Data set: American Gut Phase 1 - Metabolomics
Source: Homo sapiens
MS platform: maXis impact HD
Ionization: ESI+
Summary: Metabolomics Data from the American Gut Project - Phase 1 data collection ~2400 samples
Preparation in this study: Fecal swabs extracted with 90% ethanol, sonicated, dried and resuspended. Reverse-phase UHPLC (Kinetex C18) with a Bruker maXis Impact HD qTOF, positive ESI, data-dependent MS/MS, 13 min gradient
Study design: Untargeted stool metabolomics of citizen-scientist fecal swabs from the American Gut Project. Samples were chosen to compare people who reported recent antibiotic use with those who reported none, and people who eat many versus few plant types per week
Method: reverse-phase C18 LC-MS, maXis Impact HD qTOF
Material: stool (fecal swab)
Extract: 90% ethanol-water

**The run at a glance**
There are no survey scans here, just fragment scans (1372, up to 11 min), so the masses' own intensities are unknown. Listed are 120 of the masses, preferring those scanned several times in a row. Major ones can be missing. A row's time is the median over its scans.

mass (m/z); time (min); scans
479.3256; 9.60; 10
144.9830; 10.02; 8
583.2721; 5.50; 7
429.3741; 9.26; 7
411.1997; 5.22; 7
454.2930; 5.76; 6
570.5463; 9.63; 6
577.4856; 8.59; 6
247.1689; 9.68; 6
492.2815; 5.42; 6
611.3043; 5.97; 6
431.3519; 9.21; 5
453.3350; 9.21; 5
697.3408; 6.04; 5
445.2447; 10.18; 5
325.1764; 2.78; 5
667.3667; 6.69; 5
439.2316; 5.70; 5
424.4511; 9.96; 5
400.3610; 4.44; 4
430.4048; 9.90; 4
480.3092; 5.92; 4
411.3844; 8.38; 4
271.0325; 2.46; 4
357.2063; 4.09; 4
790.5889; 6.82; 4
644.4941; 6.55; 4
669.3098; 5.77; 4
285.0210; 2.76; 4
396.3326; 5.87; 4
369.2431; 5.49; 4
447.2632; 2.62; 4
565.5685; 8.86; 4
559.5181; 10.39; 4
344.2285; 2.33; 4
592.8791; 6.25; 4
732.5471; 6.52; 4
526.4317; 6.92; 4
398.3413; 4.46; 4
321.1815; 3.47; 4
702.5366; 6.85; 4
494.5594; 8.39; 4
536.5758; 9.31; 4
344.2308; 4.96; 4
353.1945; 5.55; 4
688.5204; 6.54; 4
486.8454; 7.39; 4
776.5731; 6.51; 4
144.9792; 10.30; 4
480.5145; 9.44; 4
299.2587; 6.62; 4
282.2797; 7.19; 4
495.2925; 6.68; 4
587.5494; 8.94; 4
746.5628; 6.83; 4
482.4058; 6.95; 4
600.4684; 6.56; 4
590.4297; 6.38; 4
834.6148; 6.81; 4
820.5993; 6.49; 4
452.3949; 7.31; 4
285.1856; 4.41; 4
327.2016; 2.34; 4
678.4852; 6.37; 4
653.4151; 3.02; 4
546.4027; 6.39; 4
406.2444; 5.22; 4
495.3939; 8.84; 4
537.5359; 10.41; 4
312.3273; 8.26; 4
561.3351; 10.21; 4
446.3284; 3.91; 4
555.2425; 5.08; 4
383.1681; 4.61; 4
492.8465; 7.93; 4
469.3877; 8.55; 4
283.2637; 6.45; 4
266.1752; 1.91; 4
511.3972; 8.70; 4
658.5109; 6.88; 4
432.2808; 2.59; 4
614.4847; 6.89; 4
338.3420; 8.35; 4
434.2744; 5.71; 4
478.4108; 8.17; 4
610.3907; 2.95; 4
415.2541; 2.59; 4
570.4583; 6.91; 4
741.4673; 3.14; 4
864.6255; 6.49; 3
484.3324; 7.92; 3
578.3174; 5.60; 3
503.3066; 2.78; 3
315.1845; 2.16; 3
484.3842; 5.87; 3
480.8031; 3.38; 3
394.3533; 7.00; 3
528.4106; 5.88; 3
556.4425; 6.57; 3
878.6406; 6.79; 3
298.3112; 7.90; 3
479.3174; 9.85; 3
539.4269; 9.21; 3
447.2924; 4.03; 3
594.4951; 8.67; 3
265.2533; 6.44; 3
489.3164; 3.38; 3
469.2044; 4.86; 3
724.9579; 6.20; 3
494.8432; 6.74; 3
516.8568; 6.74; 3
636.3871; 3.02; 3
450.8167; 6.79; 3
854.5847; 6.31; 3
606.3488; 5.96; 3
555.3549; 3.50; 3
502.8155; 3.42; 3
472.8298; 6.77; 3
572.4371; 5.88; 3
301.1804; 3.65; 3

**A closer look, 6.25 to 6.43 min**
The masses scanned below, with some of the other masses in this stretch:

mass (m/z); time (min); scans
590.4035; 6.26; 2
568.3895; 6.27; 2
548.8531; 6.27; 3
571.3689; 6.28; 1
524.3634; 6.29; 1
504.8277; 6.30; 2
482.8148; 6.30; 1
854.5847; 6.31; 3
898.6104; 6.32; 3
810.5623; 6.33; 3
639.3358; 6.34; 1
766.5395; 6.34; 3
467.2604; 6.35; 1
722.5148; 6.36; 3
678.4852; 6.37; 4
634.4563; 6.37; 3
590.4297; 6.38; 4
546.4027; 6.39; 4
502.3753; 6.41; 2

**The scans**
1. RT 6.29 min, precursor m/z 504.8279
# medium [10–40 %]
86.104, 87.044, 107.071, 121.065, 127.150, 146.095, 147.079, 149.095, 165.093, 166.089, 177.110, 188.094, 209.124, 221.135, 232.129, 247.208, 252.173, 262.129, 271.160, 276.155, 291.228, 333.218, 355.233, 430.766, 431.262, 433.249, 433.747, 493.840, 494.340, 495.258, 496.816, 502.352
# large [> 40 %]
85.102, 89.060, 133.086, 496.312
By mass alone: 121.065 C8H9O+, 107.071 C4H11O3+, 89.060 C4H9O2+, 87.044 C4H7O2+. Commonly read as 89.060 (polyethylene glycol unit), though other structures fit.

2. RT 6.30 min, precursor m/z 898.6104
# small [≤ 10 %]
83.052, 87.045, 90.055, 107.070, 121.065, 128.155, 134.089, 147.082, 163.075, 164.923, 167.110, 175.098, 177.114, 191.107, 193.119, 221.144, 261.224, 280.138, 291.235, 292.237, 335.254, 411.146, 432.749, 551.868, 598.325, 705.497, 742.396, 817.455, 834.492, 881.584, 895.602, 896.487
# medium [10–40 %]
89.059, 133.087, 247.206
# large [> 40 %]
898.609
C45H88NO16+; most likely C45H84O16 as [M+NH4]+. No structure assigned.
Peak formulas, by exact mass:
89.059 C4H9O2+
107.070 C4H11O3+
121.065 C8H9O+
163.075 C10H11O2+
191.107 C12H15O2+
247.206 C17H27O+
280.138 C11H22NO7+
881.584 C45H85O16+ (loss of NH3)
898.609 C45H88NO16+ precursor
Structure candidates for C45H84O16 [M+NH4]+, most likely first:
CCCCCCCCCc1ccc(OCCOCCOCCOCCOCCOCCOCCOCCOCCOCCOCCOCCOCCOCCOCCO)cc1, p=0.44
CCCCCCCCCc1ccccc1OCCOCCOCCOCCOCCOCCOCCOCCOCCOCCOCCOCCOCCOCCOCCO, p=0.06
not listed, p=0.50

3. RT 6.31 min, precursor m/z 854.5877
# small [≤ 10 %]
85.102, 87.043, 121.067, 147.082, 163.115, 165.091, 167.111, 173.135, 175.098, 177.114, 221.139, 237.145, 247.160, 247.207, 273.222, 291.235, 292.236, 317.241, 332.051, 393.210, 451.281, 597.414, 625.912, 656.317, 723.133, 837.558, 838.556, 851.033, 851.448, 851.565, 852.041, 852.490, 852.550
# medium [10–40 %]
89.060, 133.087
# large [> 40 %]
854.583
Best ion formula, uncertain: C43H84NO15+. A better scan would help confirm this.

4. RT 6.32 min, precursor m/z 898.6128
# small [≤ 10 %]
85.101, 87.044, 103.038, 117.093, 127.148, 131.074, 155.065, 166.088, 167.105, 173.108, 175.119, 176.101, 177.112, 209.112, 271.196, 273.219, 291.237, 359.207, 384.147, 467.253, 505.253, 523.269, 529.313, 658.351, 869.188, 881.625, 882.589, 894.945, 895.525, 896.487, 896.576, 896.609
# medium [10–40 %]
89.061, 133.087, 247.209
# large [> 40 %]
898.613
Best ion formula, uncertain: C45H88NO16+. A better scan would help confirm this.

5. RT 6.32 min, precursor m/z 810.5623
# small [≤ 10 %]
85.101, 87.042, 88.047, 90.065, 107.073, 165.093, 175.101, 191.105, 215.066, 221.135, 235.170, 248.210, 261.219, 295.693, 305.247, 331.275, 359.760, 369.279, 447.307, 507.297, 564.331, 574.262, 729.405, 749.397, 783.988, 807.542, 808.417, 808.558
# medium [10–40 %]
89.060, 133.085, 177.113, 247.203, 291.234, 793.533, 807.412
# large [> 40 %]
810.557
Best ion formula, uncertain: C41H80NO14+. A better scan would help confirm this.

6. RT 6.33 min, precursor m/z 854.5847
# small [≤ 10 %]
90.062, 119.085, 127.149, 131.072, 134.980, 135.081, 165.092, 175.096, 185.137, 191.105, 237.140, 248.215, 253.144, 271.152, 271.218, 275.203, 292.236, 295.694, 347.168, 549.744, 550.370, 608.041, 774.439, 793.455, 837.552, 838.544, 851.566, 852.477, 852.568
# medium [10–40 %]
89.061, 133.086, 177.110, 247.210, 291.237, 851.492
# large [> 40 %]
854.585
Best ion formula, uncertain: C43H84NO15+.

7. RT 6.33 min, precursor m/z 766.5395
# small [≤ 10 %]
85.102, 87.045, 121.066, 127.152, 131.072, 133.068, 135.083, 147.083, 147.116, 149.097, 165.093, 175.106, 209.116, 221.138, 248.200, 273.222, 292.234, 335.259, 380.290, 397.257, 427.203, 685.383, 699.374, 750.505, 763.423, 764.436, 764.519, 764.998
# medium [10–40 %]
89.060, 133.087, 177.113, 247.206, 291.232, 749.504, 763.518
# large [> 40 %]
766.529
By mass alone: 147.116 C11H15+, 89.060 C4H9O2+. Commonly read as 89.060 (polyethylene glycol unit), though other structures fit.

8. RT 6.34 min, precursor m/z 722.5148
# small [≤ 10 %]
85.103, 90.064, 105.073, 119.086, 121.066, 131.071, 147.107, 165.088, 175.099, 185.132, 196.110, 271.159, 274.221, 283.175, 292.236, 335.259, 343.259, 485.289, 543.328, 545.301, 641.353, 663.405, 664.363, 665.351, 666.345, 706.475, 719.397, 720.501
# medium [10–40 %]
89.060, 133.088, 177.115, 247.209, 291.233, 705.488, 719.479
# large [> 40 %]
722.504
Mass differences fit NH3 to 705.488. By mass alone: 119.086 C9H11+, 89.060 C4H9O2+. Commonly read as 89.060 (polyethylene glycol unit), though other structures fit.

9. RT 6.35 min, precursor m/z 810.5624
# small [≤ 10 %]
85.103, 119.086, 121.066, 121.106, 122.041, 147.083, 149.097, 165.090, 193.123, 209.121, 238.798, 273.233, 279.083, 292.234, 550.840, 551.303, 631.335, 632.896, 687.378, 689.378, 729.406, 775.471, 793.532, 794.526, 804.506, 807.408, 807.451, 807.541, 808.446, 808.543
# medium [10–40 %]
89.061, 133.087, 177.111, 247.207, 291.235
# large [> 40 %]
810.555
Best ion formula, uncertain: C41H80NO14+. A better scan would help confirm this.

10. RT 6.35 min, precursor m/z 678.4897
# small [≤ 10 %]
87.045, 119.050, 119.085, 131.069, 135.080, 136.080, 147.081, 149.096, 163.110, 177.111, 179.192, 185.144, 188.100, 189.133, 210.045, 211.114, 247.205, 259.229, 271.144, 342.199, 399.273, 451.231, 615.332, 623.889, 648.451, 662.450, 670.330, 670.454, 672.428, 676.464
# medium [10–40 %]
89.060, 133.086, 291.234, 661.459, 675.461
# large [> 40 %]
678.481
By mass alone: 119.085 C9H11+, 89.060 C4H9O2+. Commonly read as 89.060 (polyethylene glycol unit), though other structures fit.

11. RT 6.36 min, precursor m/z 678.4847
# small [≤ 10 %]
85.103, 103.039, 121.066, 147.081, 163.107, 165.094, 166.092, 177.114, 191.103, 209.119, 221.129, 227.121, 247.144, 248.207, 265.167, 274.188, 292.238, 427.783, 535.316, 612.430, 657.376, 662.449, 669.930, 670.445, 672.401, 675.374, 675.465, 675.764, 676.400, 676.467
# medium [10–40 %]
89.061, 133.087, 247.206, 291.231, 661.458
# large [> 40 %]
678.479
Mass differences fit NH3 to 661.458. By mass alone: 163.107 C6H15N2O3+, 103.039 C4H7O3+.

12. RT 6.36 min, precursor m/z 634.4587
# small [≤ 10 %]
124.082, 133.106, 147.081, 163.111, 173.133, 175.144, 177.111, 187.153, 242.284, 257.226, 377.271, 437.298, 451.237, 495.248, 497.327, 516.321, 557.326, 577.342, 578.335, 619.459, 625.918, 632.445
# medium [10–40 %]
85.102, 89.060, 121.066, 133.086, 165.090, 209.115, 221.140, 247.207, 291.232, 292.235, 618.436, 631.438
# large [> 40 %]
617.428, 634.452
By mass alone: 173.133 C13H17+, 89.060 C4H9O2+. Commonly read as 89.060 (polyethylene glycol unit), though other structures fit.

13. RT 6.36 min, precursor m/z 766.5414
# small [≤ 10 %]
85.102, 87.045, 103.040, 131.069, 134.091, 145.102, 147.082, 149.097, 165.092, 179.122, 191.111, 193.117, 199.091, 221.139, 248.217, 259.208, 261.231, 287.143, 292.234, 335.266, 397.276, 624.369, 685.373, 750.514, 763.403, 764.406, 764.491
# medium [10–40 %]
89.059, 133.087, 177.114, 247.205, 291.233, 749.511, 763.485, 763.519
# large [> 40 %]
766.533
Mass differences fit NH3 to 749.511. By mass alone: 149.097 C10H13O+, 103.040 C4H7O3+, 89.059 C4H9O2+, 85.102 C6H13+. Commonly read as 89.059 (polyethylene glycol unit), though other structures fit.

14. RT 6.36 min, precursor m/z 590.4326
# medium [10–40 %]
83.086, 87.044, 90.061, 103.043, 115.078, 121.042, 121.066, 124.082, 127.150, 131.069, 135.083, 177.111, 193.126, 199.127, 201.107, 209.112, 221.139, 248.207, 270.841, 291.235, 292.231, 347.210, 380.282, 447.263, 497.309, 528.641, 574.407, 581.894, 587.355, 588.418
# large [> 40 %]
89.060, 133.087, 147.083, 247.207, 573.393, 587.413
By mass alone: 89.060 C4H9O2+, 87.044 C4H7O2+, 83.086 C6H11+. Commonly read as 89.060 (polyethylene glycol unit), though other structures fit.

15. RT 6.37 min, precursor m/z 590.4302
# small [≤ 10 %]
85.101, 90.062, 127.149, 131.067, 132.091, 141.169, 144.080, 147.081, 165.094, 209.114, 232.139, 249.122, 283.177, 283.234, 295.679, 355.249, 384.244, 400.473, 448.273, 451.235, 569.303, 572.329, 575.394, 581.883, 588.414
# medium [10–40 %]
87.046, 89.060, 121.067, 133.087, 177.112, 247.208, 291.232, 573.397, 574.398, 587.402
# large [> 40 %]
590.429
Best ion formula, uncertain: C31H60NO9+.
Peak formulas, by exact mass:
85.101 C6H13+
127.149 C9H19+
147.081 C10H11O+
291.232 C19H31O2+
355.249 C20H35O5+
573.397 C31H57O9+ (loss of NH3)
590.429 C31H60NO9+ precursor

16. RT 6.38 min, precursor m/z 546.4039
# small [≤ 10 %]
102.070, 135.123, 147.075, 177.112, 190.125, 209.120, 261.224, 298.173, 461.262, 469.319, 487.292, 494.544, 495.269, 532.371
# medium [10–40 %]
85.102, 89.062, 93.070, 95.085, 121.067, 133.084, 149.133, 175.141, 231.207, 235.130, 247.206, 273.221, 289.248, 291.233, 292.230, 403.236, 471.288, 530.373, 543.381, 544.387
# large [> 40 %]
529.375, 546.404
Mass differences fit NH3 to 529.375. By mass alone: 149.133 C11H17+, 95.085 C7H11+, 93.070 C7H9+, 85.102 C6H13+.

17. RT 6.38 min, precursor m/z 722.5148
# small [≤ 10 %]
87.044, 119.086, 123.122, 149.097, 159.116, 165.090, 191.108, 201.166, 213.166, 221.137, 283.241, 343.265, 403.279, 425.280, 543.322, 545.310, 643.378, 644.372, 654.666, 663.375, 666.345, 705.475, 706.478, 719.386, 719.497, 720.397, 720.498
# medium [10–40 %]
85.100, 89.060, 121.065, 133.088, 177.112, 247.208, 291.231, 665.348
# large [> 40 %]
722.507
By mass alone: 159.116 C12H15+, 149.097 C10H13O+, 89.060 C4H9O2+, 87.044 C4H7O2+, 85.100 C6H13+. Commonly read as 89.060 (polyethylene glycol unit), though other structures fit.

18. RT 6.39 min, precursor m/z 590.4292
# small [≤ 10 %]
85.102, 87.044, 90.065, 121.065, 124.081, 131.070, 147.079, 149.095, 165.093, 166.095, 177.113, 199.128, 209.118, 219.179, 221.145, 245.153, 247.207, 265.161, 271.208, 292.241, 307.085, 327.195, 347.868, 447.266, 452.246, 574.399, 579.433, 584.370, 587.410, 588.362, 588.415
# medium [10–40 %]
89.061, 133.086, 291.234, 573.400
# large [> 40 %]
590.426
Ion formula C31H60NO9+; adduct and structure open. A better scan would help confirm this.
Peak formulas, by exact mass:
85.102 C6H13+
87.044 C4H7O2+
121.065 C8H9O+
131.070 C6H11O3+
245.153 C16H21O2+
573.400 C31H57O9+ (loss of NH3)
590.426 C31H60NO9+ precursor

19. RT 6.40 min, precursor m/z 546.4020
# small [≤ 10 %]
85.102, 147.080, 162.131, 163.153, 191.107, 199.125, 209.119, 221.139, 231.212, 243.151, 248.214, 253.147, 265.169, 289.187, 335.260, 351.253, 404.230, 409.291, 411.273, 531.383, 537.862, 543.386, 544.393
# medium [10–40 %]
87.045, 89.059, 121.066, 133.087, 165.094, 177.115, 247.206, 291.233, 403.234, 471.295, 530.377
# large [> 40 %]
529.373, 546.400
C29H56NO8+; most likely C29H52O8 as [M+NH4]+. No structure assigned.
Peak formulas, by exact mass:
85.102 C6H13+
87.045 C4H7O2+
147.080 C10H11O+
231.212 C17H27+
247.206 C17H27O+
291.233 C19H31O2+
403.234 C20H35O8+
529.373 C29H53O8+ (loss of NH3)
Structure candidates for C29H52O8 [M+NH4]+, most likely first:
CCCCCCC(C)(C)c1ccc(OCCOCCOCCOCCOCCOCCOCCO)cc1, p=0.30
CCCCCCCCCc1ccc(OCCOCCOCCOCCOCCOCCOCCO)cc1, p=0.15
CCC(C)CCC(CC)c1ccc(OCCOCCOCCOCCOCCOCCOCCO)cc1, p=0.05
CC(C)CCCCCCc1ccc(OCCOCCOCCOCCOCCOCCOCCO)cc1, p=0.04
not listed, p=0.46

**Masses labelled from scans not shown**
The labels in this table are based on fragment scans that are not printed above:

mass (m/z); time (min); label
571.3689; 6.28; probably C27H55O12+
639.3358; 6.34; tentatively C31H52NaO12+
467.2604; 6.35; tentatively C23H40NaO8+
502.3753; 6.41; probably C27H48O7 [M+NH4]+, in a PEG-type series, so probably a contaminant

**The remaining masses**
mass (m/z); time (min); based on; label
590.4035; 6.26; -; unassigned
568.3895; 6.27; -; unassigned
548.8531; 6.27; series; likely a PEG-type polymer or detergent, one of a series with steps of C2H4O
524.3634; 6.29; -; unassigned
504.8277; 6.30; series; likely a PEG-type polymer or detergent, one of a series with steps of C2H4O
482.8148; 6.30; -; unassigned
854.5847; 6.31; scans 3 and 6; tentatively C43H84NO15+, in a PEG-type series, so probably a contaminant
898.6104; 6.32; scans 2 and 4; probably C45H84O16 [M+NH4]+, in a PEG-type series, so probably a contaminant
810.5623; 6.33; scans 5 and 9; tentatively C41H80NO14+, in a PEG-type series, so probably a contaminant
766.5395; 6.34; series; likely a PEG-type polymer or detergent, one of a series with steps of C2H4O
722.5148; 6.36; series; likely a PEG-type polymer or detergent, one of a series with steps of C2H4O
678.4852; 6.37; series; likely a PEG-type polymer or detergent, one of a series with steps of C2H4O
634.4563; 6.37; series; likely a PEG-type polymer or detergent, one of a series with steps of C2H4O
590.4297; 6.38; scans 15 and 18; tentatively C31H60NO9+, in a PEG-type series, so probably a contaminant
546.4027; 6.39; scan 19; probably C29H52O8 [M+NH4]+, in a PEG-type series, so probably a contaminant